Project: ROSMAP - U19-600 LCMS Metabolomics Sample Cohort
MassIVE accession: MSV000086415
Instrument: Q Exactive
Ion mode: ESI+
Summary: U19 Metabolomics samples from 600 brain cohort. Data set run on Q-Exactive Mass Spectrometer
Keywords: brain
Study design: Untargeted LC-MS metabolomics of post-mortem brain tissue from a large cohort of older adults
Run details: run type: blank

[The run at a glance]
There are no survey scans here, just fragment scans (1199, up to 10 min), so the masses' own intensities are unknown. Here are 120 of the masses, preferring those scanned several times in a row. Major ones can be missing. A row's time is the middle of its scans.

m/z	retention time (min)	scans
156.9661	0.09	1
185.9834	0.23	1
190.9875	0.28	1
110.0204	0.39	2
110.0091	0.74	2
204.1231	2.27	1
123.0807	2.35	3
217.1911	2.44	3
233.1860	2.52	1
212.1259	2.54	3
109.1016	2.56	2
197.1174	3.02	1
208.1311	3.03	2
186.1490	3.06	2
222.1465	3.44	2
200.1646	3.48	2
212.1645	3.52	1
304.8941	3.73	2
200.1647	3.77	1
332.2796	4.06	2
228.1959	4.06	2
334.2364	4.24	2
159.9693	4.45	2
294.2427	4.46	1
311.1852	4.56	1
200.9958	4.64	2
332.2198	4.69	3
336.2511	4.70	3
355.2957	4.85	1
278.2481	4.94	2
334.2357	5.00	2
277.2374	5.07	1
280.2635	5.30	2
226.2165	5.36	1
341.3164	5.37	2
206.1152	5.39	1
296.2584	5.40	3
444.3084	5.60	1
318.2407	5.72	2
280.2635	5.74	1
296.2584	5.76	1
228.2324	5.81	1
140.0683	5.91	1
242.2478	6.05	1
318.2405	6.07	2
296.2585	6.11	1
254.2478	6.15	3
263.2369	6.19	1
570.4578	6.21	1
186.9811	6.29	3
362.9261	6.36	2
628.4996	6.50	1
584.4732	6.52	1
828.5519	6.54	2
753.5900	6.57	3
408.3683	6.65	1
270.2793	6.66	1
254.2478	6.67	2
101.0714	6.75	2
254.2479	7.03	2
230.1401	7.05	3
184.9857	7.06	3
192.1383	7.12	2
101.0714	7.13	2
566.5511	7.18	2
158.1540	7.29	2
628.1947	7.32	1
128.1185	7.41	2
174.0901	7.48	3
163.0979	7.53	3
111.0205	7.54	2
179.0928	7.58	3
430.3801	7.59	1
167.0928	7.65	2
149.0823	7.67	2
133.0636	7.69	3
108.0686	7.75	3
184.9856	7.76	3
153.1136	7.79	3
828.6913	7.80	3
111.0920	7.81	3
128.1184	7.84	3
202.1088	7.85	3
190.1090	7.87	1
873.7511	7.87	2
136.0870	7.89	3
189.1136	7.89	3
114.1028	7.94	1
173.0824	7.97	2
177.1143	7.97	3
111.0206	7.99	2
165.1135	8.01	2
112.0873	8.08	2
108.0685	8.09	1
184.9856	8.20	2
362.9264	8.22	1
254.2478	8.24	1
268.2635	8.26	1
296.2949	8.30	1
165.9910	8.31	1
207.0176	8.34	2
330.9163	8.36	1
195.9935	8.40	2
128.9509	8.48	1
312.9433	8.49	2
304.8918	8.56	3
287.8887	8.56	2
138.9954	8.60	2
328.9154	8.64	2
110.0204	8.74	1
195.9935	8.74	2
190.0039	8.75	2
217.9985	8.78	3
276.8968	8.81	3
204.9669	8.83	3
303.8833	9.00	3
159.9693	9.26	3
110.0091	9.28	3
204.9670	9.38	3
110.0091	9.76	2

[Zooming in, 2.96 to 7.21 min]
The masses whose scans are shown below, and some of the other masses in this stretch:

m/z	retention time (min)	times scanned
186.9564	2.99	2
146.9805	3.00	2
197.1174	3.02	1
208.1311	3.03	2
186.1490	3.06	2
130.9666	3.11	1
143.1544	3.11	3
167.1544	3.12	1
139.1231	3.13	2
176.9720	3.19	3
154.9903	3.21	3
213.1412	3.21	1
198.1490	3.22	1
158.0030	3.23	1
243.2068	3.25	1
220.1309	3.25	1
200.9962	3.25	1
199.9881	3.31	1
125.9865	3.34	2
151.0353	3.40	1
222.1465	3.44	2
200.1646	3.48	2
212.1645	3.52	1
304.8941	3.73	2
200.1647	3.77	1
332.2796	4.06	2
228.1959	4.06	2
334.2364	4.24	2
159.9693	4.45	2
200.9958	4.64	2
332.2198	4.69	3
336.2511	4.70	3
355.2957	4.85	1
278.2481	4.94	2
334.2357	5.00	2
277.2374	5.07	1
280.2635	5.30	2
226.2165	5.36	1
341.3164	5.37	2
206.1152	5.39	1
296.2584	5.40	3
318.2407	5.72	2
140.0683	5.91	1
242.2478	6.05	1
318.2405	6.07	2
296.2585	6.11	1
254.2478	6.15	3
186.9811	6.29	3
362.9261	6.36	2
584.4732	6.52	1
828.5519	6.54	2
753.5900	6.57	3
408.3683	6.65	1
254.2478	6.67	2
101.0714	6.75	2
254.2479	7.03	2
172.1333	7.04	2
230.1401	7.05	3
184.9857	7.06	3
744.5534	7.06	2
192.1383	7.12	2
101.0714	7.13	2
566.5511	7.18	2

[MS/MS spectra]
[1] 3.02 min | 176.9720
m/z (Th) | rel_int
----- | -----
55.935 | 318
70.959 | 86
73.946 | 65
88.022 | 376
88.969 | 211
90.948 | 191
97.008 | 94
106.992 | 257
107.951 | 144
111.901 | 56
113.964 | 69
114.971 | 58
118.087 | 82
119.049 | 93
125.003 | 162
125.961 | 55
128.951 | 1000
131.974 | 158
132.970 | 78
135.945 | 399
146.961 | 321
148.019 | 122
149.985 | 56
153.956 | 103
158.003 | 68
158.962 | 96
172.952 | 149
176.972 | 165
Likely inorganic or metal-containing ion.

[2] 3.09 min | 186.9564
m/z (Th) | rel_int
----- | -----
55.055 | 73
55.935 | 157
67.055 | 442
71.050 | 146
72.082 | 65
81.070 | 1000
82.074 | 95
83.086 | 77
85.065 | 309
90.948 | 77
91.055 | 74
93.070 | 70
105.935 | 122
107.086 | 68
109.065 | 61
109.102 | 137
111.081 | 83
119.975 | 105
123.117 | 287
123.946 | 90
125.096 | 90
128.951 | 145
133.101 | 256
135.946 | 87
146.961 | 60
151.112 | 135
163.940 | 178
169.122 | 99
Probably not a sample metabolite as such: iron adduct ion, FeC4H5NO4+.

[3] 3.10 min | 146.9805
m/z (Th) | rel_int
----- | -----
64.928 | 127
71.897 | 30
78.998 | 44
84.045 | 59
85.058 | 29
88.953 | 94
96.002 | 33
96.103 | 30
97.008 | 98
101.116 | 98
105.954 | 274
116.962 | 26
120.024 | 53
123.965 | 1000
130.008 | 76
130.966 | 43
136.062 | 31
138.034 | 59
Likely inorganic or metal-containing ion.

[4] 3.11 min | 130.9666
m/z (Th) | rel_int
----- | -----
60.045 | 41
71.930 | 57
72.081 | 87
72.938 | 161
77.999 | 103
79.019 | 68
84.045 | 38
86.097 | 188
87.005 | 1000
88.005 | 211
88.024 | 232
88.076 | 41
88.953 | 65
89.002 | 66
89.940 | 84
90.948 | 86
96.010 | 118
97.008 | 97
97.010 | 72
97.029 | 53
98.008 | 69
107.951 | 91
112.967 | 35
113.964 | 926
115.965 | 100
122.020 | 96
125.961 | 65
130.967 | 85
Probably not a sample metabolite as such: iron adduct ion, FeC2H5NO2+. A better scan would help confirm this.

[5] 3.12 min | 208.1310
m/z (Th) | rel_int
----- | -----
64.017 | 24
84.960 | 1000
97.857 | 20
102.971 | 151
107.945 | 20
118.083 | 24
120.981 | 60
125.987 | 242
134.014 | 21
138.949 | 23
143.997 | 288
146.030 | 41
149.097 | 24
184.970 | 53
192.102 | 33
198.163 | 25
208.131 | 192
The ion is C10H19NNaO2+. Another ion of the same compound would help confirm this. Much of the strong signal is not assigned to this ion.

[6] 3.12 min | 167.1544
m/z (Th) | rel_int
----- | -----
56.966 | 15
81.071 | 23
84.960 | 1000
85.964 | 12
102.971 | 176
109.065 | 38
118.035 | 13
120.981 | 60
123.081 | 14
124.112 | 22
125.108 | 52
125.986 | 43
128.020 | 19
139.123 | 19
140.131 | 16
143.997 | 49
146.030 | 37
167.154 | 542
Best ion formula, uncertain: C10H19N2+. This spectrum alone may not be enough to confirm it. Much of the strong signal is not assigned to this ion.

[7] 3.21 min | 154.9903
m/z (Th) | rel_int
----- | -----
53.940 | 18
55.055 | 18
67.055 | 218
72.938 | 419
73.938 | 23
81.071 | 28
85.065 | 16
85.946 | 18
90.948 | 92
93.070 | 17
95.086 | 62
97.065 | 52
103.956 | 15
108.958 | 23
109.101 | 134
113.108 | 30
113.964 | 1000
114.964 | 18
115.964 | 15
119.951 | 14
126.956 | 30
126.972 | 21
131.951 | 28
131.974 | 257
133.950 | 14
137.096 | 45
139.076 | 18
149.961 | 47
Probably not a sample metabolite as such: iron adduct ion, FeC4H7N2O+.

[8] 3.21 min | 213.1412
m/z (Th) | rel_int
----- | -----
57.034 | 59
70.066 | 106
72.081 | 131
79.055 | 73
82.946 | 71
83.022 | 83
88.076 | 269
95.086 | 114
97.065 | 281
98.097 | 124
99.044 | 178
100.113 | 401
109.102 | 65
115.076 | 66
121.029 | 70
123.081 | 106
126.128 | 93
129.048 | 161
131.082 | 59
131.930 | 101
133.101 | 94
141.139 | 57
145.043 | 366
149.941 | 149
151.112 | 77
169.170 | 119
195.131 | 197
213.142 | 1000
Mass differences fit H2O to 195.131.

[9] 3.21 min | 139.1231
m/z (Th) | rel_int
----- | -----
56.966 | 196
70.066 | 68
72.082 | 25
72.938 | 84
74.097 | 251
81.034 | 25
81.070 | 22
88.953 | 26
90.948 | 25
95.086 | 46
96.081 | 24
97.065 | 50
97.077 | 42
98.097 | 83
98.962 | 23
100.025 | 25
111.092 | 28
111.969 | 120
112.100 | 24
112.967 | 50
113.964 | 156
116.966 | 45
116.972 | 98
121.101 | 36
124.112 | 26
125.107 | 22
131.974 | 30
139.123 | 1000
Best ion formula, uncertain: C8H15N2+. This spectrum alone may not be enough to confirm it.

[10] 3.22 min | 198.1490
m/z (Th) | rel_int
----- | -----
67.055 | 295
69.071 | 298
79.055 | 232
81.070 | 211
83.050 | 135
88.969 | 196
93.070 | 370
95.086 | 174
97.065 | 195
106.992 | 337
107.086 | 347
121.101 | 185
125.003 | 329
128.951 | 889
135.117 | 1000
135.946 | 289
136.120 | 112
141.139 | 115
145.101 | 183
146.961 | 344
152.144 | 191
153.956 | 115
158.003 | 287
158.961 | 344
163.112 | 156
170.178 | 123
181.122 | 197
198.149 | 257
Best ion formula, uncertain: C11H20NO2+.
Fragment ions:
  198.149 C11H20NO2+ (precursor)
  181.122 C11H17O2+ (loss of NH3)
  163.112 C11H15O+ (loss of H2O + NH3)
  152.144 C10H18N+ (loss of CH2O2)
  145.101 C11H13+ (loss of 2 H2O + NH3)
  135.117 C10H15+ (loss of CH5NO2)
  121.101 C9H13+ (loss of C2H7NO2)
  107.086 C8H11+ (loss of C3H9NO2)
  97.065 C6H9O+ (loss of C5H11NO)
  95.086 C7H11+ (loss of C4H9NO2)
  93.070 C7H9+ (loss of C4H11NO2)
  83.050 C5H7O+ (loss of C6H13NO)
  81.070 C6H9+ (loss of C5H11NO2)
  79.055 C6H7+ (loss of C5H13NO2)
  69.071 C5H9+ (loss of C6H11NO2)
  67.055 C5H7+ (loss of C6H13NO2)

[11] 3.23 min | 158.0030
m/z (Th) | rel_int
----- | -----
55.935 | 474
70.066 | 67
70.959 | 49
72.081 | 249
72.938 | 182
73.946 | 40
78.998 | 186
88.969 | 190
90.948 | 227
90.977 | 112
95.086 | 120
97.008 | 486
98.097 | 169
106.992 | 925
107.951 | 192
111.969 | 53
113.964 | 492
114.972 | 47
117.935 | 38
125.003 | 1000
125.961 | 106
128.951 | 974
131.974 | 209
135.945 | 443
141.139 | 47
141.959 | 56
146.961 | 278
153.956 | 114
No confident match or formula.

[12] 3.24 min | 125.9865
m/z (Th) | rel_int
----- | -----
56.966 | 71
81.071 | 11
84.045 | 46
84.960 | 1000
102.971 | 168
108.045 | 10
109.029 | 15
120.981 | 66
Probably not a sample metabolite as such: calcium adduct ion, CaC3H4NO2+.

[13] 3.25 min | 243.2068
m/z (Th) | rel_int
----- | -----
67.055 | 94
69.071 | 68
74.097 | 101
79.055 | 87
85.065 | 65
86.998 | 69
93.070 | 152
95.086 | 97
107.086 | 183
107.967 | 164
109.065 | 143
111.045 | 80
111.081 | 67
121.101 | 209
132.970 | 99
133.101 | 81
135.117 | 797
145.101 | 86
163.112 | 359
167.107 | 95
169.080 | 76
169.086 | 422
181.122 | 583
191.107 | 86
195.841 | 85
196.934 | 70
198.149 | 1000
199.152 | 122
Best ion formula, uncertain: C13H27N2O2+. This spectrum alone may not be enough to confirm it.
Fragment ions:
  198.149 C11H20NO2+ (loss of C2H7N)
  135.117 C10H15+
  133.101 C10H13+
  121.101 C9H13+
  111.081 C7H11O+ (loss of C6H16N2O)
  111.045 C6H7O2+
  109.065 C7H9O+
  107.086 C8H11+
  95.086 C7H11+ (loss of C6H16N2O2)
  93.070 C7H9+
  85.065 C5H9O+ (loss of C8H18N2O)
  79.055 C6H7+
  74.097 C4H12N+ (loss of C9H15NO2)
  69.071 C5H9+ (loss of C8H18N2O2)
  67.055 C5H7+ (loss of C8H20N2O2)
Candidates for C13H26N2O2 [M+H]+, with the chance of each:
  N-[4-(butanoylamino)butyl]-3-methylbutanamide, CCCC(=O)NCCCCNC(=O)CC(C)C (0.15)
  CCCCC(=O)NCCCCNC(=O)CCC (in silico) (0.03)
  something else (0.82)

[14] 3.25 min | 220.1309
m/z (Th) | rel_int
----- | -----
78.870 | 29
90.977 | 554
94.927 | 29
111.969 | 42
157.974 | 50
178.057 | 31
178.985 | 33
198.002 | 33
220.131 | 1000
Best ion formula, uncertain: C11H19NNaO2+. Another ion of the same compound would help confirm this.

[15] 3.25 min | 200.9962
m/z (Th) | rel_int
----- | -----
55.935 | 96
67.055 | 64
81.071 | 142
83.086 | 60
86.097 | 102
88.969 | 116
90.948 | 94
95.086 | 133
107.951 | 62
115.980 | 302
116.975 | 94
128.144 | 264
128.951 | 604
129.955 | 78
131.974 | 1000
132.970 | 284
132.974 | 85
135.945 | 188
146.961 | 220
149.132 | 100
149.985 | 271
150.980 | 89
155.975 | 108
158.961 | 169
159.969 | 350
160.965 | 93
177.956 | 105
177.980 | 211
Likely inorganic or metal-containing ion.

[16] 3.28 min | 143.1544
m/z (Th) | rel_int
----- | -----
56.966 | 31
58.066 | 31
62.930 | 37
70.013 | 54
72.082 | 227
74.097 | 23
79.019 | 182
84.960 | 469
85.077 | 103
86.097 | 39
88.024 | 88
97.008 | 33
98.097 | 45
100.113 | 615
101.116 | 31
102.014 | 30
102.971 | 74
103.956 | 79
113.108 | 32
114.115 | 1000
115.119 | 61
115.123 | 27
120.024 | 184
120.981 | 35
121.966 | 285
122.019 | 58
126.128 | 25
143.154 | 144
C8H19N2+; most likely C8H18N2 as [M+H]+. No structure assigned.
Fragment ions:
  143.154 C8H19N2+ (precursor)
  100.113 C6H14N+ (loss of C2H5N)
  98.097 C6H12N+ (loss of C2H7N)
  85.077 C4H9N2+ (loss of C4H10)
  72.082 C4H10N+ (loss of C4H9N)

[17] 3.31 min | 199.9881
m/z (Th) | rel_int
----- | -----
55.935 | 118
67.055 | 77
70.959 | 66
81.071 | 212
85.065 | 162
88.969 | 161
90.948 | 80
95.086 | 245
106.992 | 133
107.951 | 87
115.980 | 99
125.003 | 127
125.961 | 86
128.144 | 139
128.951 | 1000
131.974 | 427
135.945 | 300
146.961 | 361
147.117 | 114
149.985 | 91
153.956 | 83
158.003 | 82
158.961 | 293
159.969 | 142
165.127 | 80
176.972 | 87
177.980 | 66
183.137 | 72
Likely inorganic or metal-containing ion.

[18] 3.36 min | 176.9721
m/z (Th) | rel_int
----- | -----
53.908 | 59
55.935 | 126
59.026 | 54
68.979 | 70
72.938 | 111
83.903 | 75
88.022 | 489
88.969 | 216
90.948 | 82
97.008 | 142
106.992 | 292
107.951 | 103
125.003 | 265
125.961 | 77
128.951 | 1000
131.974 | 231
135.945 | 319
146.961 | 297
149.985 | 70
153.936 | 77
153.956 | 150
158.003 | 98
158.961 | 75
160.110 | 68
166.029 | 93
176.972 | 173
Likely inorganic or metal-containing ion.

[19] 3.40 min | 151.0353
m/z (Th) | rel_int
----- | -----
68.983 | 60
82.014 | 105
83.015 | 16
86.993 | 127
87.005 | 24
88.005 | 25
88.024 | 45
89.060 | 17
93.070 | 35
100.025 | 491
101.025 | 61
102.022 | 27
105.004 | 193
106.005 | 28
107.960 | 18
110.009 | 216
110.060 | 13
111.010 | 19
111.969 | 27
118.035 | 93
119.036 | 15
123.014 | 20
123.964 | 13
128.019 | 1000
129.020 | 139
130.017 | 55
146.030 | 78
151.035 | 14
Probably not a sample metabolite as such: magnesium adduct ion, MgC5H7N2O2+.

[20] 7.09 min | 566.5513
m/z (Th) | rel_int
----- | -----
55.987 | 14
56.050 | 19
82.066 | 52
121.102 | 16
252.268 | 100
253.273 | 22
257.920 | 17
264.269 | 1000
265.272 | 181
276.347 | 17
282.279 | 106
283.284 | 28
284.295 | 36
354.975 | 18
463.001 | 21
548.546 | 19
[M+H]+ of Cer 18:1;O2/18:0, C36H71NO3 (rule-based lipid annotation).
Fragment ions:
  264.269 C18H34N+
  82.066 C5H8N+

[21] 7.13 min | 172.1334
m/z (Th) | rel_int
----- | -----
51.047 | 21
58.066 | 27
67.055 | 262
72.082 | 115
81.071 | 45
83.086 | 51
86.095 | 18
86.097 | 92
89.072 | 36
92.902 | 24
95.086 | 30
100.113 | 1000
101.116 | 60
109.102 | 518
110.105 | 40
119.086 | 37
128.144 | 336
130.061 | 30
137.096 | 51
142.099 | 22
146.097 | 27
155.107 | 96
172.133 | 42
The ion is C9H18NO2+.
Fragment ions:
  172.133 C9H18NO2+ (precursor)
  155.107 C9H15O2+ (loss of NH3)
  137.096 C9H13O+ (loss of H2O + NH3)
  109.102 C8H13+ (loss of CH5NO2)
  83.086 C6H11+ (loss of C3H7NO2)
  81.071 C6H9+ (loss of C3H9NO2)
  67.055 C5H7+ (loss of C4H11NO2)

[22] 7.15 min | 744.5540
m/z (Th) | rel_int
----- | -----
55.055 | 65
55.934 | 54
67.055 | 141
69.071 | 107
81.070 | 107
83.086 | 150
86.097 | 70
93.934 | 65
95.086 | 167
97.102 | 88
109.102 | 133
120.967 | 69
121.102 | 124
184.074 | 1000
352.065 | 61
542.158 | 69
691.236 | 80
The ion is C41H79NO8P+. Class: Glycerophospholipids.
Fragment ions:
  184.074 C5H15NO4P+
  121.102 C9H13+
  109.102 C8H13+
  97.102 C7H13+
  95.086 C7H11+
  86.097 C5H12N+
  83.086 C6H11+
  81.070 C6H9+
  69.071 C5H9+
  67.055 C5H7+
  55.055 C4H7+

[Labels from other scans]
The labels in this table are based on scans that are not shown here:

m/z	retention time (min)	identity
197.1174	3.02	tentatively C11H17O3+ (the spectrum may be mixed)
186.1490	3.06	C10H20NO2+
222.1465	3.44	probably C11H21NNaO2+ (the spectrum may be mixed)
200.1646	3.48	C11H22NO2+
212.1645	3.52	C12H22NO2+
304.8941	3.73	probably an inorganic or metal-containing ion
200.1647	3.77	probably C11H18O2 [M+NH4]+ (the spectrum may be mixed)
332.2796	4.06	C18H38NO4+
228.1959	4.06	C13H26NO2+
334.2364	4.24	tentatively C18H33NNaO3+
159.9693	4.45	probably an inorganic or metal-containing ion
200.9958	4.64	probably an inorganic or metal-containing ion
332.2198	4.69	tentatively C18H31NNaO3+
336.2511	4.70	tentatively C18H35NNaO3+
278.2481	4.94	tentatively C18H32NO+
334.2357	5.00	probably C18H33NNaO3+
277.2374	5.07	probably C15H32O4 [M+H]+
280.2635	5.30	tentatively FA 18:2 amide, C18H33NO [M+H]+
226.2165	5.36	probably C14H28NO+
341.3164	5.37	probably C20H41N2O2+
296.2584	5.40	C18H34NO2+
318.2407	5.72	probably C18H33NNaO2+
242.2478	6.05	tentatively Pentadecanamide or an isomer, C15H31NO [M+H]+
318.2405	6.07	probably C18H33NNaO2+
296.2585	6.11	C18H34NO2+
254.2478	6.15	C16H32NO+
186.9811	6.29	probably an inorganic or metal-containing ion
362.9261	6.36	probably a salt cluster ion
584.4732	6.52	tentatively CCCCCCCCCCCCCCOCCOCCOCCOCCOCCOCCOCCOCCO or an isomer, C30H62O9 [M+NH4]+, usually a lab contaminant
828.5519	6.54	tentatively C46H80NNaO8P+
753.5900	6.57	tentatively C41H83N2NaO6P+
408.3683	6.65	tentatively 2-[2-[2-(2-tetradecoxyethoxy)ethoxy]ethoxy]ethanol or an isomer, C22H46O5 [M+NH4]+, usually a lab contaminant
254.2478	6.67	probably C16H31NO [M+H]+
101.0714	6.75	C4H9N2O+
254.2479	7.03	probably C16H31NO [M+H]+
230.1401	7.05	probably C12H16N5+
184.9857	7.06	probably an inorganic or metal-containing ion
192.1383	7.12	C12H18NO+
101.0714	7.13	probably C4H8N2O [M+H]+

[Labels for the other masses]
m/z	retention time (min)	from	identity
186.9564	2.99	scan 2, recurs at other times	probably an iron adduct ion (perhaps background, or a peak's tail)
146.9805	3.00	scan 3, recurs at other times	probably an inorganic or metal-containing ion (perhaps background, or a peak's tail)
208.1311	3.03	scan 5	probably C10H19NNaO2+ (the spectrum may be mixed)
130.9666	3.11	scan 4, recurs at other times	probably an iron adduct ion (perhaps background, or a peak's tail)
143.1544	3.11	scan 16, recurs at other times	probably C8H18N2 [M+H]+ (perhaps background, or a peak's tail)
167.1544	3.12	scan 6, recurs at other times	tentatively C10H19N2+ (the spectrum may be mixed) (perhaps background, or a peak's tail)
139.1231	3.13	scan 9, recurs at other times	tentatively C8H15N2+ (perhaps background, or a peak's tail)
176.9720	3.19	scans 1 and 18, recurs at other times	probably an inorganic or metal-containing ion (perhaps background, or a peak's tail)
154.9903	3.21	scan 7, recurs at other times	probably an iron adduct ion (perhaps background, or a peak's tail)
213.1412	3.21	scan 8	unassigned
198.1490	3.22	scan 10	tentatively C11H20NO2+
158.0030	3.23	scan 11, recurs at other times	unassigned (perhaps background, or a peak's tail)
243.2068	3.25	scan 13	tentatively C13H27N2O2+
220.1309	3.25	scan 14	tentatively C11H19NNaO2+
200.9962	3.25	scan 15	probably an inorganic or metal-containing ion
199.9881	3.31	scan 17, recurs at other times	probably an inorganic or metal-containing ion (perhaps background, or a peak's tail)
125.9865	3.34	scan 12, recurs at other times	probably a calcium adduct ion (perhaps background, or a peak's tail)
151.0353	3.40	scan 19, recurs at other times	probably a magnesium adduct ion (perhaps background, or a peak's tail)
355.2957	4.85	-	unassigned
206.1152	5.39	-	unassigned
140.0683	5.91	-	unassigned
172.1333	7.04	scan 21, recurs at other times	C9H18NO2+ (perhaps background, or a peak's tail)
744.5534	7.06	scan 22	C41H79NO8P+
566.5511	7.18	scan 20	Cer 18:1;O2/18:0, C36H71NO3 [M+H]+